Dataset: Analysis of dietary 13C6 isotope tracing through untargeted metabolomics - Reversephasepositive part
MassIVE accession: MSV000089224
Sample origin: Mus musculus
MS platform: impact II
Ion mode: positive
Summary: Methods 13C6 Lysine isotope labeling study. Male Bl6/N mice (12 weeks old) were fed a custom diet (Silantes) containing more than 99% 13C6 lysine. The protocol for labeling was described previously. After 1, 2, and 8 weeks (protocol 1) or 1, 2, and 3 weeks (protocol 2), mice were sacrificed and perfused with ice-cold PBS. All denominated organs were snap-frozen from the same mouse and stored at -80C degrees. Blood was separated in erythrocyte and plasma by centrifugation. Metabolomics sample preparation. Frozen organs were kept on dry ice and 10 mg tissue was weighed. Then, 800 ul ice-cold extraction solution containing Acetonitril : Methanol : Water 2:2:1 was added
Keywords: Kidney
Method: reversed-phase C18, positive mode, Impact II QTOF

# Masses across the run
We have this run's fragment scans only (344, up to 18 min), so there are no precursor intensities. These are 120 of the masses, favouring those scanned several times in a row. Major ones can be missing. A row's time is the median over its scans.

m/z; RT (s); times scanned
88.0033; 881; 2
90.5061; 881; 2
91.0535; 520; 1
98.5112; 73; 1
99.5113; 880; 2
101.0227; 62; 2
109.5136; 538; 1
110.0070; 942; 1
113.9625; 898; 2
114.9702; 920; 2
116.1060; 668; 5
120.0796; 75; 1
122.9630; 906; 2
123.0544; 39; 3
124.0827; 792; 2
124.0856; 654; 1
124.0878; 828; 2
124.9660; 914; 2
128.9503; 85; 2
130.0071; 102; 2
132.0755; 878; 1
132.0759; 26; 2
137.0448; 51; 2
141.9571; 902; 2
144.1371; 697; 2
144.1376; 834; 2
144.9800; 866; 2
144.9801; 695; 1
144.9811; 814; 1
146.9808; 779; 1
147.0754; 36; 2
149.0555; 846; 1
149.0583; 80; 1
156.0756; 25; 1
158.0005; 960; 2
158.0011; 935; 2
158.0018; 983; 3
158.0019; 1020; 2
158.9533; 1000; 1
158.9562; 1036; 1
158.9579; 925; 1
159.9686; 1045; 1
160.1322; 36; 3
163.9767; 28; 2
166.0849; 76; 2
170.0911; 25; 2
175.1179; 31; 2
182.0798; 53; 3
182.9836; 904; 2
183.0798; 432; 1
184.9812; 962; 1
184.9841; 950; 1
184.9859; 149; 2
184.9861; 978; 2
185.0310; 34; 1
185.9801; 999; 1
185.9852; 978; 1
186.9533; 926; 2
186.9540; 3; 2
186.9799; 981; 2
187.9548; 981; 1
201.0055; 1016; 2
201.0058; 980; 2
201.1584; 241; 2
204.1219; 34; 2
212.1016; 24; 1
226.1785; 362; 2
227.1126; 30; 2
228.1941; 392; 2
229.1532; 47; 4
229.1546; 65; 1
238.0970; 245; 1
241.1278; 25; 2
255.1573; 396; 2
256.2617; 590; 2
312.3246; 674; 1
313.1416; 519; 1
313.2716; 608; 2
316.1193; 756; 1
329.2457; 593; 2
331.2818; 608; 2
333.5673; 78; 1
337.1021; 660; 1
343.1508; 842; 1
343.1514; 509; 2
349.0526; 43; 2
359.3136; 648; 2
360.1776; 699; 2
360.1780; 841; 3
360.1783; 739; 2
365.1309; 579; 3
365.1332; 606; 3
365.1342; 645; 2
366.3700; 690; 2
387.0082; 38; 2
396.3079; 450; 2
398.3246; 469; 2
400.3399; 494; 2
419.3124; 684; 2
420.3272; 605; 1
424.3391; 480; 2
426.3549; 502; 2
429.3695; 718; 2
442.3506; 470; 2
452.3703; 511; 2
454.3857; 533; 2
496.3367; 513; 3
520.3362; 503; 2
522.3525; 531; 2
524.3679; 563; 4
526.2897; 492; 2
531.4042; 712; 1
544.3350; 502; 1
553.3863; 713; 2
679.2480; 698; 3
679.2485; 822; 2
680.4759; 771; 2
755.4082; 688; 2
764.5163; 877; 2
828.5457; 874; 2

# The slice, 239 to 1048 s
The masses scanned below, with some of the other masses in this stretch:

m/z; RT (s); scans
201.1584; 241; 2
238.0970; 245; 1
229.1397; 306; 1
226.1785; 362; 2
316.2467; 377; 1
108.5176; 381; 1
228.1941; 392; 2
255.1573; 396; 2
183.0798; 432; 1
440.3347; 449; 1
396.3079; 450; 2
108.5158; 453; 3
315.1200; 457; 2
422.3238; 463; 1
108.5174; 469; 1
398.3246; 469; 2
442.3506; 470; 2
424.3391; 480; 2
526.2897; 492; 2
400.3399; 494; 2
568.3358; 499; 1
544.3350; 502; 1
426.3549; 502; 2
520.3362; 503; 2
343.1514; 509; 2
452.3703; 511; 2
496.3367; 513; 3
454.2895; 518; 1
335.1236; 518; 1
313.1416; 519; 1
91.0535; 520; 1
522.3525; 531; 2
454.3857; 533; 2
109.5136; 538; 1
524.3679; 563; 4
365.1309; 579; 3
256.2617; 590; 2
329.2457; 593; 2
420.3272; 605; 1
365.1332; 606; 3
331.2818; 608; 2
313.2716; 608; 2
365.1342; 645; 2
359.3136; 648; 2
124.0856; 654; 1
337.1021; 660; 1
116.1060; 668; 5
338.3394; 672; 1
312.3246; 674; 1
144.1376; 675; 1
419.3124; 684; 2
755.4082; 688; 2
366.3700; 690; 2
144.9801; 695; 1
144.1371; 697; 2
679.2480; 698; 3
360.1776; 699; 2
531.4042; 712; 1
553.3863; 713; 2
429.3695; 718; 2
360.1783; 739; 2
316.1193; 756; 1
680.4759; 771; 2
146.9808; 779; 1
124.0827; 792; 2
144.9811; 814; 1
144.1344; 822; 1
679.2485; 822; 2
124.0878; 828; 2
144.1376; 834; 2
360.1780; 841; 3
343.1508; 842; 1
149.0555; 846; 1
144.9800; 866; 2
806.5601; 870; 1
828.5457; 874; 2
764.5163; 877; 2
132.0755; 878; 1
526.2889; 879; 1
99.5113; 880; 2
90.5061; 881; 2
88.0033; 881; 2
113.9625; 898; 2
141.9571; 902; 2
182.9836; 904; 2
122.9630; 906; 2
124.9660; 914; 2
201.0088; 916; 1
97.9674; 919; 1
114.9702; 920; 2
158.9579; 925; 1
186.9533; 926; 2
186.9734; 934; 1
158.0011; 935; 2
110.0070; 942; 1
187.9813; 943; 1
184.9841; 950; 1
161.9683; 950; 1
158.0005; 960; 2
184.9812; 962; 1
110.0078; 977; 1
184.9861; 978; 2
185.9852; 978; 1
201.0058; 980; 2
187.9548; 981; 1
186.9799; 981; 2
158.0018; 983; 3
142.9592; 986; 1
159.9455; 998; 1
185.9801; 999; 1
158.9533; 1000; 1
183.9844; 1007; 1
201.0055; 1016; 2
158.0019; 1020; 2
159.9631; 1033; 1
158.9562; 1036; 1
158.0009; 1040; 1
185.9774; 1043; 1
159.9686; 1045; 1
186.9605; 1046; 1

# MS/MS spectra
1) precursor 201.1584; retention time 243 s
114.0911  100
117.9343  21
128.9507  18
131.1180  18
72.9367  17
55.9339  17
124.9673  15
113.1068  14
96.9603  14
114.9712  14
Best ion formula, uncertain: C10H21N2O2+.
Fragment ions:
- 131.1180 = C6H15N2O+ (C4H6O lost)
- 114.0911 = C6H12NO+ (C4H9NO lost)
- 113.1068 = C6H13N2+ (C4H8O2 lost)
Candidates for C10H20N2O2 [M+H]+, with the chance of each:
- 0.11 N-[2-(butanoylamino)ethyl]butanamide, CCCC(=O)NCCNC(=O)CCC
- 0.89 not listed

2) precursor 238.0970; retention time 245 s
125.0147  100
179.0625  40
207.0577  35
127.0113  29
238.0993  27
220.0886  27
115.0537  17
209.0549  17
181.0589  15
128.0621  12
Likely Ketamine, CNC1(c2ccccc2Cl)CCCCC1=O or a close isomer (C13H16ClNO, [M+H]+). Likely class: Benzene and substituted derivatives.
Fragment ions:
- 238.0993 = C13H17ClNO+ (precursor)
- 220.0886 = C13H15ClN+ (H2O lost)
- 207.0577 = C12H12ClO+ (CH5N lost)
- 179.0625 = C11H12Cl+ (C2H5NO lost)
- 128.0621 = C10H8+•
- 125.0147 = C7H6Cl+ (C6H11NO lost)
- 115.0537 = C9H7+ (C4H10ClNO lost)
Candidates for C13H16ClNO [M+H]+, with the chance of each:
- 0.40 Ketamine, CNC1(c2ccccc2Cl)CCCCC1=O
- 0.16 1-(2-chlorophenyl)-2-methyliminocyclohexan-1-ol, CN=C1CCCCC1(O)c1ccccc1Cl
- 0.04 2-(2-chlorophenyl)-3-(methylamino)cyclohexan-1-one, CNC1CCCC(=O)C1c1ccccc1Cl
- 0.40 not listed

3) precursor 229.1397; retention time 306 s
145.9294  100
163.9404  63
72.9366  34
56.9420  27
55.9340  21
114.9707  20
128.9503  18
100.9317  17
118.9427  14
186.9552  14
Reads as inorganic or metal-containing ion.

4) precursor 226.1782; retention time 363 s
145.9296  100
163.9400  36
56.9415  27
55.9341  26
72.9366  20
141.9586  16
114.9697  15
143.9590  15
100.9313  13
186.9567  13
Reads as inorganic or metal-containing ion.

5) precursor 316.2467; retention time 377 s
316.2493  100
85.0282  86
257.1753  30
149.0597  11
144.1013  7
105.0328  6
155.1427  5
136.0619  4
acylcarnitine; CAR 10:0; C17H33NO4; [M+H]+.
Fragment ions:
- 316.2493 = C17H34NO4+ (precursor)
- 257.1753 = C14H25O4+ (C3H9N lost)
- 155.1427 = C10H19O+ (C7H15NO3 lost)
- 149.0597 = C9H9O2+
- 144.1013 = C7H14NO2+ (C10H20O2 lost)
- 105.0328 = C7H5O+
- 85.0282 = C4H5O2+

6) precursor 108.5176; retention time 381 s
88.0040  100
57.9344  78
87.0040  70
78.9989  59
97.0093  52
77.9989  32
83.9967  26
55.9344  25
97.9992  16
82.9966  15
Reads as inorganic or metal-containing ion. This scan alone may not settle the call.

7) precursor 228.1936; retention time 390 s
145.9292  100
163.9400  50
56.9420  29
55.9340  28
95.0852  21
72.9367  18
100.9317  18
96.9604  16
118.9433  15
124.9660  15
Reads as inorganic or metal-containing ion.

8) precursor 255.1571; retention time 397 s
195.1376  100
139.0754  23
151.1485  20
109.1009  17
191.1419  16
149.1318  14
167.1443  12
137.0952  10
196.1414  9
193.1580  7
C14H23O4+; most likely C14H22O4 as [M+H]+. No structure assigned.
Fragment ions:
- 195.1376 = C12H19O2+ (C2H4O2 lost)
- 193.1580 = C13H21O+ (CH2O3 lost)
- 191.1419 = C13H19O+ (CH2O2 + H2O lost)
- 151.1485 = C11H19+ (C3H4O4 lost)
- 149.1318 = C11H17+ (C3H6O4 lost)
- 139.0754 = C8H11O2+ (C6H12O2 lost)
- 137.0952 = C9H13O+ (C5H10O3 lost)
- 109.1009 = C8H13+ (C6H10O4 lost)

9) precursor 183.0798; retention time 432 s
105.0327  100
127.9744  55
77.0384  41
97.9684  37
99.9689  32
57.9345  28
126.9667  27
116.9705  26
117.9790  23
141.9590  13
Likely Benzophenone, O=C(c1ccccc1)c1ccccc1 (C13H10O, [M+H]+). Some main peaks are unassigned, so the spectrum may be mixed.

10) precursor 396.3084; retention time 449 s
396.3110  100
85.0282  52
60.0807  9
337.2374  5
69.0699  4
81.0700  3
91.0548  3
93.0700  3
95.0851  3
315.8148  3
acylcarnitine; CAR 16:2; C23H41NO4; [M+H]+.
Fragment ions:
- 396.3110 = C23H42NO4+ (precursor)
- 337.2374 = C20H33O4+ (C3H9N lost)
- 95.0851 = C7H11+
- 93.0700 = C7H9+
- 91.0548 = C7H7+
- 85.0282 = C4H5O2+
- 81.0700 = C6H9+
- 69.0699 = C5H9+
- 60.0807 = C3H10N+

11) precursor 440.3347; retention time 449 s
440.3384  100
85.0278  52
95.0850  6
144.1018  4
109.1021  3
Ion formula C25H46NO5+; adduct and structure open.
Fragment ions:
- 440.3384 = C25H46NO5+ (precursor)
- 144.1018 = C7H14NO2+
- 95.0850 = C7H11+
- 85.0278 = C4H5O2+

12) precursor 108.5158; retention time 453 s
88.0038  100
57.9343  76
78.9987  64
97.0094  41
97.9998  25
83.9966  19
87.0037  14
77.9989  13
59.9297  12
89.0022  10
Reads as inorganic or metal-containing ion. This scan alone may not settle the call.

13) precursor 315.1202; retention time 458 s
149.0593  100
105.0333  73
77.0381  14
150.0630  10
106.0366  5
Likely Diethylene glycol dibenzoate, O=C(OCCOCCOC(=O)c1ccccc1)c1ccccc1 or a close isomer (C18H18O5, [M+H]+).
Fragment ions:
- 149.0593 = C9H9O2+ (C9H10O3 lost)
- 105.0333 = C7H5O+
- 77.0381 = C6H5+
Candidates for C18H18O5 [M+H]+, with the chance of each:
- 0.42 Diethylene glycol dibenzoate, O=C(OCCOCCOC(=O)c1ccccc1)c1ccccc1
- 0.58 not listed

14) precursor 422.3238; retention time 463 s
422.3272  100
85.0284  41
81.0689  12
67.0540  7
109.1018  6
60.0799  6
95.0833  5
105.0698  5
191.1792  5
Ion formula C25H44NO4+; adduct and structure open.
Fragment ions:
- 422.3272 = C25H44NO4+ (precursor)
- 191.1792 = C14H23+
- 109.1018 = C8H13+
- 105.0698 = C8H9+
- 85.0284 = C4H5O2+
- 81.0689 = C6H9+
- 67.0540 = C5H7+
- 60.0799 = C3H10N+

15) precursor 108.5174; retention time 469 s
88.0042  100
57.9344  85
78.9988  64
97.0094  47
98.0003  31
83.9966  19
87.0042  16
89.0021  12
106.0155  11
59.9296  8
Reads as inorganic or metal-containing ion. This scan alone may not settle the call.

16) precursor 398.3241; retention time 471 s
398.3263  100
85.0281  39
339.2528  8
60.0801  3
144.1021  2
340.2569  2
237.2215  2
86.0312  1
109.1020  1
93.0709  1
acylcarnitine; CAR 16:1; C23H43NO4; [M+H]+.
Fragment ions:
- 398.3263 = C23H44NO4+ (precursor)
- 339.2528 = C20H35O4+ (C3H9N lost)
- 144.1021 = C7H14NO2+
- 85.0281 = C4H5O2+
- 60.0801 = C3H10N+

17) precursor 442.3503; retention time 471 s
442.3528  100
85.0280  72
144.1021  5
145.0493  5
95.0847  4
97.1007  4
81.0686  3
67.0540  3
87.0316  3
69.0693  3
[M+H]+ of CAR 18:1;O, C25H47NO5 (rule-based lipid annotation). The places of the oxygens and of any double bond are not determined.
Fragment ions:
- 442.3528 = C25H48NO5+ (precursor)
- 145.0493 = C6H9O4+
- 144.1021 = C7H14NO2+
- 97.1007 = C7H13+
- 95.0847 = C7H11+
- 85.0280 = C4H5O2+

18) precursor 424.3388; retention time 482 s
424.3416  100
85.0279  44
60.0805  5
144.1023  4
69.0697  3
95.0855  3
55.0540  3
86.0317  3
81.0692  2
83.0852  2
Ion formula C25H46NO4+; adduct and structure open.
Fragment ions:
- 424.3416 = C25H46NO4+ (precursor)
- 144.1023 = C7H14NO2+
- 95.0855 = C7H11+
- 85.0279 = C4H5O2+
- 83.0852 = C6H11+
- 81.0692 = C6H9+
- 69.0697 = C5H9+
- 60.0805 = C3H10N+
- 55.0540 = C4H7+

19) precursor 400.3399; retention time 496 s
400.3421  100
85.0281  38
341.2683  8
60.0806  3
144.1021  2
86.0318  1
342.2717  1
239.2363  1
Ion formula C23H46NO4+; adduct and structure open. Likely class: Fatty Acyls.
Fragment ions:
- 400.3421 = C23H46NO4+ (precursor)
- 341.2683 = C20H37O4+ (C3H9N lost)
- 144.1021 = C7H14NO2+
- 85.0281 = C4H5O2+
- 60.0806 = C3H10N+

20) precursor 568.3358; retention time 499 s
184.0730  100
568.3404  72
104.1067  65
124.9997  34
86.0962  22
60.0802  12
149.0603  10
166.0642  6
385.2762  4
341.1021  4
lysophosphatidylcholine; LPC 22:6; C30H50NO7P; [M+H]+.
Fragment ions:
- 568.3404 = C30H51NO7P+ (precursor)
- 184.0730 = C5H15NO4P+
- 166.0642 = C12H8N+
- 124.9997 = C2H6O4P+
- 104.1067 = C5H14NO+
- 86.0962 = C5H12N+
- 60.0802 = C3H10N+

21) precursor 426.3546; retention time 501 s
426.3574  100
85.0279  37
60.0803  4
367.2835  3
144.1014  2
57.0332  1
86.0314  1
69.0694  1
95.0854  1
Ion formula C25H48NO4+; adduct and structure open.
Fragment ions:
- 426.3574 = C25H48NO4+ (precursor)
- 367.2835 = C22H39O4+ (C3H9N lost)
- 144.1014 = C7H14NO2+
- 85.0279 = C4H5O2+
- 60.0803 = C3H10N+

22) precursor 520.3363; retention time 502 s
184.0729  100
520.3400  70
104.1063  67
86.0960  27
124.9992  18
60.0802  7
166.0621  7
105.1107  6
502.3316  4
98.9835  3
Level 3: LPC 18:2 | C26H50NO7P | [M+H]+. The chain is known only by its carbons and double bonds.
Fragment ions:
- 520.3400 = C26H51NO7P+ (precursor)
- 184.0729 = C5H15NO4P+
- 166.0621 = C5H13NO3P+
- 124.9992 = C2H6O4P+
- 104.1063 = C5H14NO+
- 86.0960 = C5H12N+
- 60.0802 = C3H10N+

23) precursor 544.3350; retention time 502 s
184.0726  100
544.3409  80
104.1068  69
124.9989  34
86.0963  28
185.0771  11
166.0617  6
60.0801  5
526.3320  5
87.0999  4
LPC 20:4, C28H50NO7P, [M+H]+; lysophosphatidylcholine by its class-specific fragments.
Fragment ions:
- 544.3409 = C28H51NO7P+ (precursor)
- 184.0726 = C5H15NO4P+
- 166.0617 = C5H13NO3P+
- 124.9989 = C2H6O4P+
- 104.1068 = C5H14NO+
- 86.0963 = C5H12N+
- 60.0801 = C3H10N+

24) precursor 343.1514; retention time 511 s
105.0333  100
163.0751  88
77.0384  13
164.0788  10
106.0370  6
Likely Di(propylene glycol) dibenzoate, CC(COCC(C)OC(=O)c1ccccc1)OC(=O)c1ccccc1 or a close isomer (C20H22O5, [M+H]+).
Fragment ions:
- 163.0751 = C10H11O2+ (C10H12O3 lost)
- 105.0333 = C7H5O+
- 77.0384 = C6H5+
Candidates for C20H22O5 [M+H]+, with the chance of each:
- 0.30 Di(propylene glycol) dibenzoate, CC(COCC(C)OC(=O)c1ccccc1)OC(=O)c1ccccc1
- 0.11 2-(2-benzoyloxypropoxy)propyl benzoate, CC(COC(=O)c1ccccc1)OCC(C)OC(=O)c1ccccc1
- 0.10 3-(3-benzoyloxypropoxy)propyl benzoate, O=C(OCCCOCCCOC(=O)c1ccccc1)c1ccccc1
- 0.09 2-(1-benzoyloxypropan-2-yloxy)propyl benzoate, CC(COC(=O)c1ccccc1)OC(C)COC(=O)c1ccccc1
- 0.40 not listed

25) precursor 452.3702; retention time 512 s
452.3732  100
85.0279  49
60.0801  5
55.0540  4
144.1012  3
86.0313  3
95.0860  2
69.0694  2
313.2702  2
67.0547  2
Ion formula C27H50NO4+; adduct and structure open. Likely class: Fatty Acyls.
Fragment ions:
- 452.3732 = C27H50NO4+ (precursor)
- 144.1012 = C7H14NO2+
- 95.0860 = C7H11+
- 85.0279 = C4H5O2+
- 60.0801 = C3H10N+
- 55.0540 = C4H7+

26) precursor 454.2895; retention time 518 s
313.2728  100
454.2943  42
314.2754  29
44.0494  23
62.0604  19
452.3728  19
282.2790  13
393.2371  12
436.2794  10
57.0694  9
Level 3: LPE 16:0 | C21H44NO7P | [M+H]+. The spectrum gives chain length, not branching or attachment site.
Fragment ions:
- 454.2943 = C21H45NO7P+ (precursor)
- 436.2794 = C21H43NO6P+ (H2O lost)
- 393.2371 = C19H38O6P+ (C2H7NO lost)
- 313.2728 = C19H37O3+ (C2H8NO4P lost)
- 282.2790 = C18H36NO+ (C3H9O6P lost)
- 62.0604 = C2H8NO+
- 57.0694 = C4H9+
- 44.0494 = C2H6N+

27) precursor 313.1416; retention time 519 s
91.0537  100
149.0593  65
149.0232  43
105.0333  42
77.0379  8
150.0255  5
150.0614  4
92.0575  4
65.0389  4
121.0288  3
Ion formula C19H21O4+; adduct and structure open.
Fragment ions:
- 149.0593 = C9H9O2+ (C10H12O2 lost)
- 149.0232 = C8H5O3+ (C11H16O lost)
- 105.0333 = C7H5O+
- 91.0537 = C7H7+
- 77.0379 = C6H5+

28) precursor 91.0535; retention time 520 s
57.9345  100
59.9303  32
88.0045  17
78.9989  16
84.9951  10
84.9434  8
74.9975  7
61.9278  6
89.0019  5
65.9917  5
Best ion formula, uncertain: C7H7+. Possibly formed in the source. Some main peaks are unassigned, so the spectrum may be mixed.

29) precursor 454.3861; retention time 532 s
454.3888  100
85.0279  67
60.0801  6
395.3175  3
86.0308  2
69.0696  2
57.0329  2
Level 3: CAR 20:1 | C27H51NO4 | [M+H]+.
Fragment ions:
- 454.3888 = C27H52NO4+ (precursor)
- 85.0279 = C4H5O2+
- 60.0801 = C3H10N+

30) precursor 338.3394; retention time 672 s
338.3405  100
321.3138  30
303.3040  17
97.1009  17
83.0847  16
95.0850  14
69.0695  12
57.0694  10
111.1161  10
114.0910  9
Lipid FA 22:1 amide (C22H43NO, [M+H]+), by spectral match.
Fragment ions:
- 338.3405 = C22H44NO+ (precursor)
- 321.3138 = C22H41O+ (NH3 lost)
- 303.3040 = C22H39+ (H2O + NH3 lost)
- 114.0910 = C6H12NO+
- 111.1161 = C8H15+
- 97.1009 = C7H13+
- 95.0850 = C7H11+
- 83.0847 = C6H11+
- 69.0695 = C5H9+
- 57.0694 = C4H9+

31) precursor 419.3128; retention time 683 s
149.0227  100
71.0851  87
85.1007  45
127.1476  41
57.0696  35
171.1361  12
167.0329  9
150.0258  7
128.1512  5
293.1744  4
[M+H]+, C26H42O4, CC(CCOC(=O)c1ccccc1C(=O)OCCC(C)CC(C)(C)C)CC(C)(C)C, Bis(3,5,5-trimethylhexyl) phthalate [level 2] Regioisomers cannot be ruled out by MS2.
Fragment ions:
- 293.1744 = C17H25O4+ (C9H18 lost)
- 167.0329 = C8H7O4+
- 149.0227 = C8H5O3+
- 127.1476 = C9H19+
- 85.1007 = C6H13+
- 71.0851 = C5H11+
- 57.0696 = C4H9+

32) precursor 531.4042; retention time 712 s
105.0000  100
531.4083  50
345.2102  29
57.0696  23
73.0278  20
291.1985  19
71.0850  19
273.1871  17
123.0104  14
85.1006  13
Level 2: C30H58O5S | [M+H]+ | C(CCCCC)CCCCCCOC(=O)CCSCCC(=O)OCCCCCCC(O)CCCCC Branching and double-bond position are not determined by this spectrum.
Fragment ions:
- 531.4083 = C30H59O5S+ (precursor)
- 345.2102 = C18H33O4S+ (C12H26O lost)
- 291.1985 = C15H31O3S+
- 273.1871 = C15H29O2S+
- 123.0104 = C3H7O3S+
- 105.0000 = C3H5O2S+
- 85.1006 = C6H13+
- 73.0278 = C3H5O2+
- 71.0850 = C5H11+

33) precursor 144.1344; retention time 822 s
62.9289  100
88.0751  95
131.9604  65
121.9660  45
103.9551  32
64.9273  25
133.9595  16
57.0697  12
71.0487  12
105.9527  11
Not annotated.

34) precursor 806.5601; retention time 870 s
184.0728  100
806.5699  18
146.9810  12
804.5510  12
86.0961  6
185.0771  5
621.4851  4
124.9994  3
C46H81NO8P+; most likely C46H80NO8P as [M+H]+. No structure assigned. Likely class: Glycerophospholipids.
Fragment ions:
- 806.5699 = C46H81NO8P+ (precursor)
- 184.0728 = C5H15NO4P+
- 86.0961 = C5H12N+

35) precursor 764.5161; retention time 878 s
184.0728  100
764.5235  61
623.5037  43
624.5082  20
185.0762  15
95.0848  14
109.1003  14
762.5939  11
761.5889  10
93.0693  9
Ion formula C43H75NO8P+; adduct and structure open. Likely class: Glycerophospholipids.
Fragment ions:
- 764.5235 = C43H75NO8P+ (precursor)
- 623.5037 = C41H67O4+ (C2H8NO4P lost)
- 184.0728 = C5H15NO4P+
- 109.1003 = C8H13+
- 95.0848 = C7H11+
- 93.0693 = C7H9+

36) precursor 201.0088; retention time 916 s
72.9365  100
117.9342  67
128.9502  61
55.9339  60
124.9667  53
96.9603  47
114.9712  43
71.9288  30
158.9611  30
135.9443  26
Reads as inorganic or metal-containing ion.

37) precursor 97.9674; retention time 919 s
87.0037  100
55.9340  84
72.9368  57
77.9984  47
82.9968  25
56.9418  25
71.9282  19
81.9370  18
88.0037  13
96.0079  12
No annotation.

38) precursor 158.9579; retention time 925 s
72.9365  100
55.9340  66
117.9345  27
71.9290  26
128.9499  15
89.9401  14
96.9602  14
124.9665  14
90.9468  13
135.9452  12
Reads as inorganic or metal-containing ion.

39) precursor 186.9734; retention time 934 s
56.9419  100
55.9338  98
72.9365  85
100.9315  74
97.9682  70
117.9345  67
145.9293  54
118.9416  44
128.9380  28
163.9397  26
Reads as inorganic or metal-containing ion.

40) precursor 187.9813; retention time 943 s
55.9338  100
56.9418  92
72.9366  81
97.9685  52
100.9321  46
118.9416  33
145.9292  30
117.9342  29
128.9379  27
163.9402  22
Reads as inorganic or metal-containing ion.

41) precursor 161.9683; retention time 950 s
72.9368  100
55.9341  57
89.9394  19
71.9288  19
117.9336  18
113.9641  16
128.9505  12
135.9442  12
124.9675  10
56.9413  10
Reads as inorganic or metal-containing ion.

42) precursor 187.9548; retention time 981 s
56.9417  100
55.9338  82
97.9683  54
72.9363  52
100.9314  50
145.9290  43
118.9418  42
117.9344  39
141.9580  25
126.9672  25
Reads as inorganic or metal-containing ion.

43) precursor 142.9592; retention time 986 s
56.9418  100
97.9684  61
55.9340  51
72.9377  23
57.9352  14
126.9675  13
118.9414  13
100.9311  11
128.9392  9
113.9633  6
Reads as inorganic or metal-containing ion.

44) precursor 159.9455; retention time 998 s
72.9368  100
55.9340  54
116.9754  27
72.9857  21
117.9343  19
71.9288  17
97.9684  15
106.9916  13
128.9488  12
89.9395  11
Reads as inorganic or metal-containing ion.

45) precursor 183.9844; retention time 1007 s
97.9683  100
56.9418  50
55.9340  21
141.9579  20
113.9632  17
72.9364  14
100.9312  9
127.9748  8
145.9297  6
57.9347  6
Reads as inorganic or metal-containing ion.

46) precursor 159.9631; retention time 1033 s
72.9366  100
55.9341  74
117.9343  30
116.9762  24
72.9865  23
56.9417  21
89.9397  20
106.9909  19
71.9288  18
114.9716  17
Reads as inorganic or metal-containing ion.

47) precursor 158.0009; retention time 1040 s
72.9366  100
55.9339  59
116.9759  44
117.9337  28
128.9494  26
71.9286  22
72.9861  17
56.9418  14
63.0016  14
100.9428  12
Reads as inorganic or metal-containing ion.

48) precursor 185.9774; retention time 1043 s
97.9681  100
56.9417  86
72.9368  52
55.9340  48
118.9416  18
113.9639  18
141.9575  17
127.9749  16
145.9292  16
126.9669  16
Reads as inorganic or metal-containing ion.

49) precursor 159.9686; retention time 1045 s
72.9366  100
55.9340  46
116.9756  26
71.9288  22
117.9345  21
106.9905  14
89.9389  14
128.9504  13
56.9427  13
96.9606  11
Reads as inorganic or metal-containing ion.

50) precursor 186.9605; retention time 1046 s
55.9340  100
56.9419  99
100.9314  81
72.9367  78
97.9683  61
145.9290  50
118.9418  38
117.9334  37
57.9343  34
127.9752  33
Reads as inorganic or metal-containing ion.

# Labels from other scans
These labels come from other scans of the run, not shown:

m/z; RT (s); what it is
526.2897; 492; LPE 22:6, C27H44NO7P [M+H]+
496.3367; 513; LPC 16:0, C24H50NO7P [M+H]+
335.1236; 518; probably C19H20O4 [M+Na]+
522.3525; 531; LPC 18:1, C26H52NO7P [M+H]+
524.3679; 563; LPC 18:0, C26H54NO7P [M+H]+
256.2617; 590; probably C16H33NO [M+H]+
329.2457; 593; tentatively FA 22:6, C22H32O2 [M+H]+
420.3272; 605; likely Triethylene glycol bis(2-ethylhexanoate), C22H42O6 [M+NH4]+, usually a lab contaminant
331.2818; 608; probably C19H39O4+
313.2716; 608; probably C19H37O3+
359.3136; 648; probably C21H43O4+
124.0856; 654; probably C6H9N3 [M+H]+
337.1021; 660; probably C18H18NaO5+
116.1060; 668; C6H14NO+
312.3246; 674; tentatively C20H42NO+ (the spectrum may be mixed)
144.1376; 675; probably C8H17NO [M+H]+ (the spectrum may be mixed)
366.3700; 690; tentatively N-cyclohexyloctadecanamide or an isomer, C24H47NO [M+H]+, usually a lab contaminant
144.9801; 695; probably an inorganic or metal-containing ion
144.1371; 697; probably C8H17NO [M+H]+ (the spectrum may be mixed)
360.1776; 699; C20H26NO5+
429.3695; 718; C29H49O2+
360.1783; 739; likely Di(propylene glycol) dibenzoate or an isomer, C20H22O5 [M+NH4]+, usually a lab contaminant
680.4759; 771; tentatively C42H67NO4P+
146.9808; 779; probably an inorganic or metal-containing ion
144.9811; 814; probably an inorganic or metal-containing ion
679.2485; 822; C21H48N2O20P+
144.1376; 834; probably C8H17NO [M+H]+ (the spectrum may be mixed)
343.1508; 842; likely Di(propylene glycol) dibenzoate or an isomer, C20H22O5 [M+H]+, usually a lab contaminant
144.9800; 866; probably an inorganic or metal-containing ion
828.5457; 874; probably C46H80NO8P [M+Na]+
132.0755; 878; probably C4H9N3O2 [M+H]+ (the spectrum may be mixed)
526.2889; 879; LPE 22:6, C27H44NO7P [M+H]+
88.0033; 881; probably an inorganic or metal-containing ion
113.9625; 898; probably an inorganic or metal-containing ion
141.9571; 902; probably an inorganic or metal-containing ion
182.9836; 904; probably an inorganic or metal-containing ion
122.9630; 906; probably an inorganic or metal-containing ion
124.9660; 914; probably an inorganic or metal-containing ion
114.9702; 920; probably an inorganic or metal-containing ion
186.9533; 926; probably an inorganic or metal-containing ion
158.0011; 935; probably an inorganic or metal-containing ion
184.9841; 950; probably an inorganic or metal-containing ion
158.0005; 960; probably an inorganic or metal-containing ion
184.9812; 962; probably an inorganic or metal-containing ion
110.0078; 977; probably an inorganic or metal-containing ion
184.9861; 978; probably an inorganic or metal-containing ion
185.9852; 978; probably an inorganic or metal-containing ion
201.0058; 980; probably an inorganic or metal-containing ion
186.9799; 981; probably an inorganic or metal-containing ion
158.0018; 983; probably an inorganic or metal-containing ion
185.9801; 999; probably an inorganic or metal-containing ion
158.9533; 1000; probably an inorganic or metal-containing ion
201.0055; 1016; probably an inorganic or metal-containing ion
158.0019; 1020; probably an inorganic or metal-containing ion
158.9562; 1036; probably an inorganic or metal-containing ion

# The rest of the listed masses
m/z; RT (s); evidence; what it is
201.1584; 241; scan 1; tentatively C10H21N2O2+
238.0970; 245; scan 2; likely Ketamine or an isomer, C13H16ClNO [M+H]+
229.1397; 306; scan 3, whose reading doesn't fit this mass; not assigned
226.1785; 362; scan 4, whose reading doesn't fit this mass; not assigned
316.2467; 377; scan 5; CAR 10:0, C17H33NO4 [M+H]+
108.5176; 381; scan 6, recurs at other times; probably an inorganic or metal-containing ion (perhaps background, or a peak's tail)
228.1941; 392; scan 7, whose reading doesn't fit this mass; not assigned
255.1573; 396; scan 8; probably C14H22O4 [M+H]+
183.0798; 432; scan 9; likely Benzophenone, C13H10O [M+H]+ (the spectrum may be mixed), usually a lab contaminant
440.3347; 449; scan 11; C25H46NO5+
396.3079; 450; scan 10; CAR 16:2, C23H41NO4 [M+H]+
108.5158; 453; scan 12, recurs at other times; probably an inorganic or metal-containing ion (perhaps background, or a peak's tail)
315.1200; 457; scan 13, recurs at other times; likely Diethylene glycol dibenzoate or an isomer, C18H18O5 [M+H]+, usually a lab contaminant (perhaps background, or a peak's tail)
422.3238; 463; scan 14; C25H44NO4+
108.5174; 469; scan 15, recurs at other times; probably an inorganic or metal-containing ion (perhaps background, or a peak's tail)
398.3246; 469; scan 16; CAR 16:1, C23H43NO4 [M+H]+
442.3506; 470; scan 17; CAR 18:1;O, C25H47NO5 [M+H]+
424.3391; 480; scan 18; C25H46NO4+
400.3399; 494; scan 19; C23H46NO4+
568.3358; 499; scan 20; LPC 22:6, C30H50NO7P [M+H]+
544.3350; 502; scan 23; LPC 20:4, C28H50NO7P [M+H]+
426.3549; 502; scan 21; C25H48NO4+
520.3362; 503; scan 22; LPC 18:2, C26H50NO7P [M+H]+
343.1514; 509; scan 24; likely Di(propylene glycol) dibenzoate or an isomer, C20H22O5 [M+H]+, usually a lab contaminant
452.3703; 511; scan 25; C27H50NO4+
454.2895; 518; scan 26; LPE 16:0, C21H44NO7P [M+H]+
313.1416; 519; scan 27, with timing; probably [M+H]+ of the molecule that gives 335.1236 (C19H20O4)
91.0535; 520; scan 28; tentatively C7H7+ (the spectrum may be mixed)
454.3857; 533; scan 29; CAR 20:1, C27H51NO4 [M+H]+
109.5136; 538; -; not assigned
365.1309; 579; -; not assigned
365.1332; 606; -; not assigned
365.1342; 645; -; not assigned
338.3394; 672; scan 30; putatively FA 22:1 amide, C22H43NO [M+H]+, usually a lab contaminant
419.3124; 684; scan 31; putatively Bis(3,5,5-trimethylhexyl) phthalate or an isomer, C26H42O4 [M+H]+, usually a lab contaminant
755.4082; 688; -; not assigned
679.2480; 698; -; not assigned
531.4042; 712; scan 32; putatively CCCCCCCCCCCCOC(=O)CCSCCC(=O)OCCCCCCC(O)CCCCC or an isomer, C30H58O5S [M+H]+, usually a lab contaminant
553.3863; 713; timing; probably [M+Na]+ of the molecule that gives 531.4042 (putatively CCCCCCCCCCCCOC(=O)CCSCCC(=O)OCCCCCCC(O)CCCCC or an isomer), usually a lab contaminant
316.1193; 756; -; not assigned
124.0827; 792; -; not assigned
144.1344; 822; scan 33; not assigned
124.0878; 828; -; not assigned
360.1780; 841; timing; probably [M+NH4]+ of the molecule that gives 343.1508 (likely Di(propylene glycol) dibenzoate or an isomer), usually a lab contaminant
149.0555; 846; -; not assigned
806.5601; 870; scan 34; probably C46H80NO8P [M+H]+
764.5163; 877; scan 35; C43H75NO8P+
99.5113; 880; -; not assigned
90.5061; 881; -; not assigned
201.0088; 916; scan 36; probably an inorganic or metal-containing ion
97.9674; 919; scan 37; not assigned
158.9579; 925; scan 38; probably an inorganic or metal-containing ion
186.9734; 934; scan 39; probably an inorganic or metal-containing ion
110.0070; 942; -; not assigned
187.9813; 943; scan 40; probably an inorganic or metal-containing ion
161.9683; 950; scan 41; probably an inorganic or metal-containing ion
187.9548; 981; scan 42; probably an inorganic or metal-containing ion
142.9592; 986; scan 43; probably an inorganic or metal-containing ion
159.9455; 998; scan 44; probably an inorganic or metal-containing ion
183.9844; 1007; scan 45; probably an inorganic or metal-containing ion
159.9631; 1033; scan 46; probably an inorganic or metal-containing ion
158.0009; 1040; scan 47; probably an inorganic or metal-containing ion
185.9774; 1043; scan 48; probably an inorganic or metal-containing ion
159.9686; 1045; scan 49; probably an inorganic or metal-containing ion
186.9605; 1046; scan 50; probably an inorganic or metal-containing ion

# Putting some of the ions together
- At 518 s, 2 masses probably come from one molecule, C19H20O4: 335.1236 [M+Na]+ and 313.1416 [M+H]+.
- At 712 s, 2 masses probably come from one molecule, putatively CCCCCCCCCCCCOC(=O)CCSCCC(=O)OCCCCCCC(O)CCCCC or an isomer (C30H58O5S), usually a lab contaminant: 531.4042 [M+H]+ and 553.3863 [M+Na]+.
- At 842 s, 2 masses probably come from one molecule, likely Di(propylene glycol) dibenzoate or an isomer (C20H22O5), usually a lab contaminant: 343.1508 [M+H]+ and 360.1780 [M+NH4]+.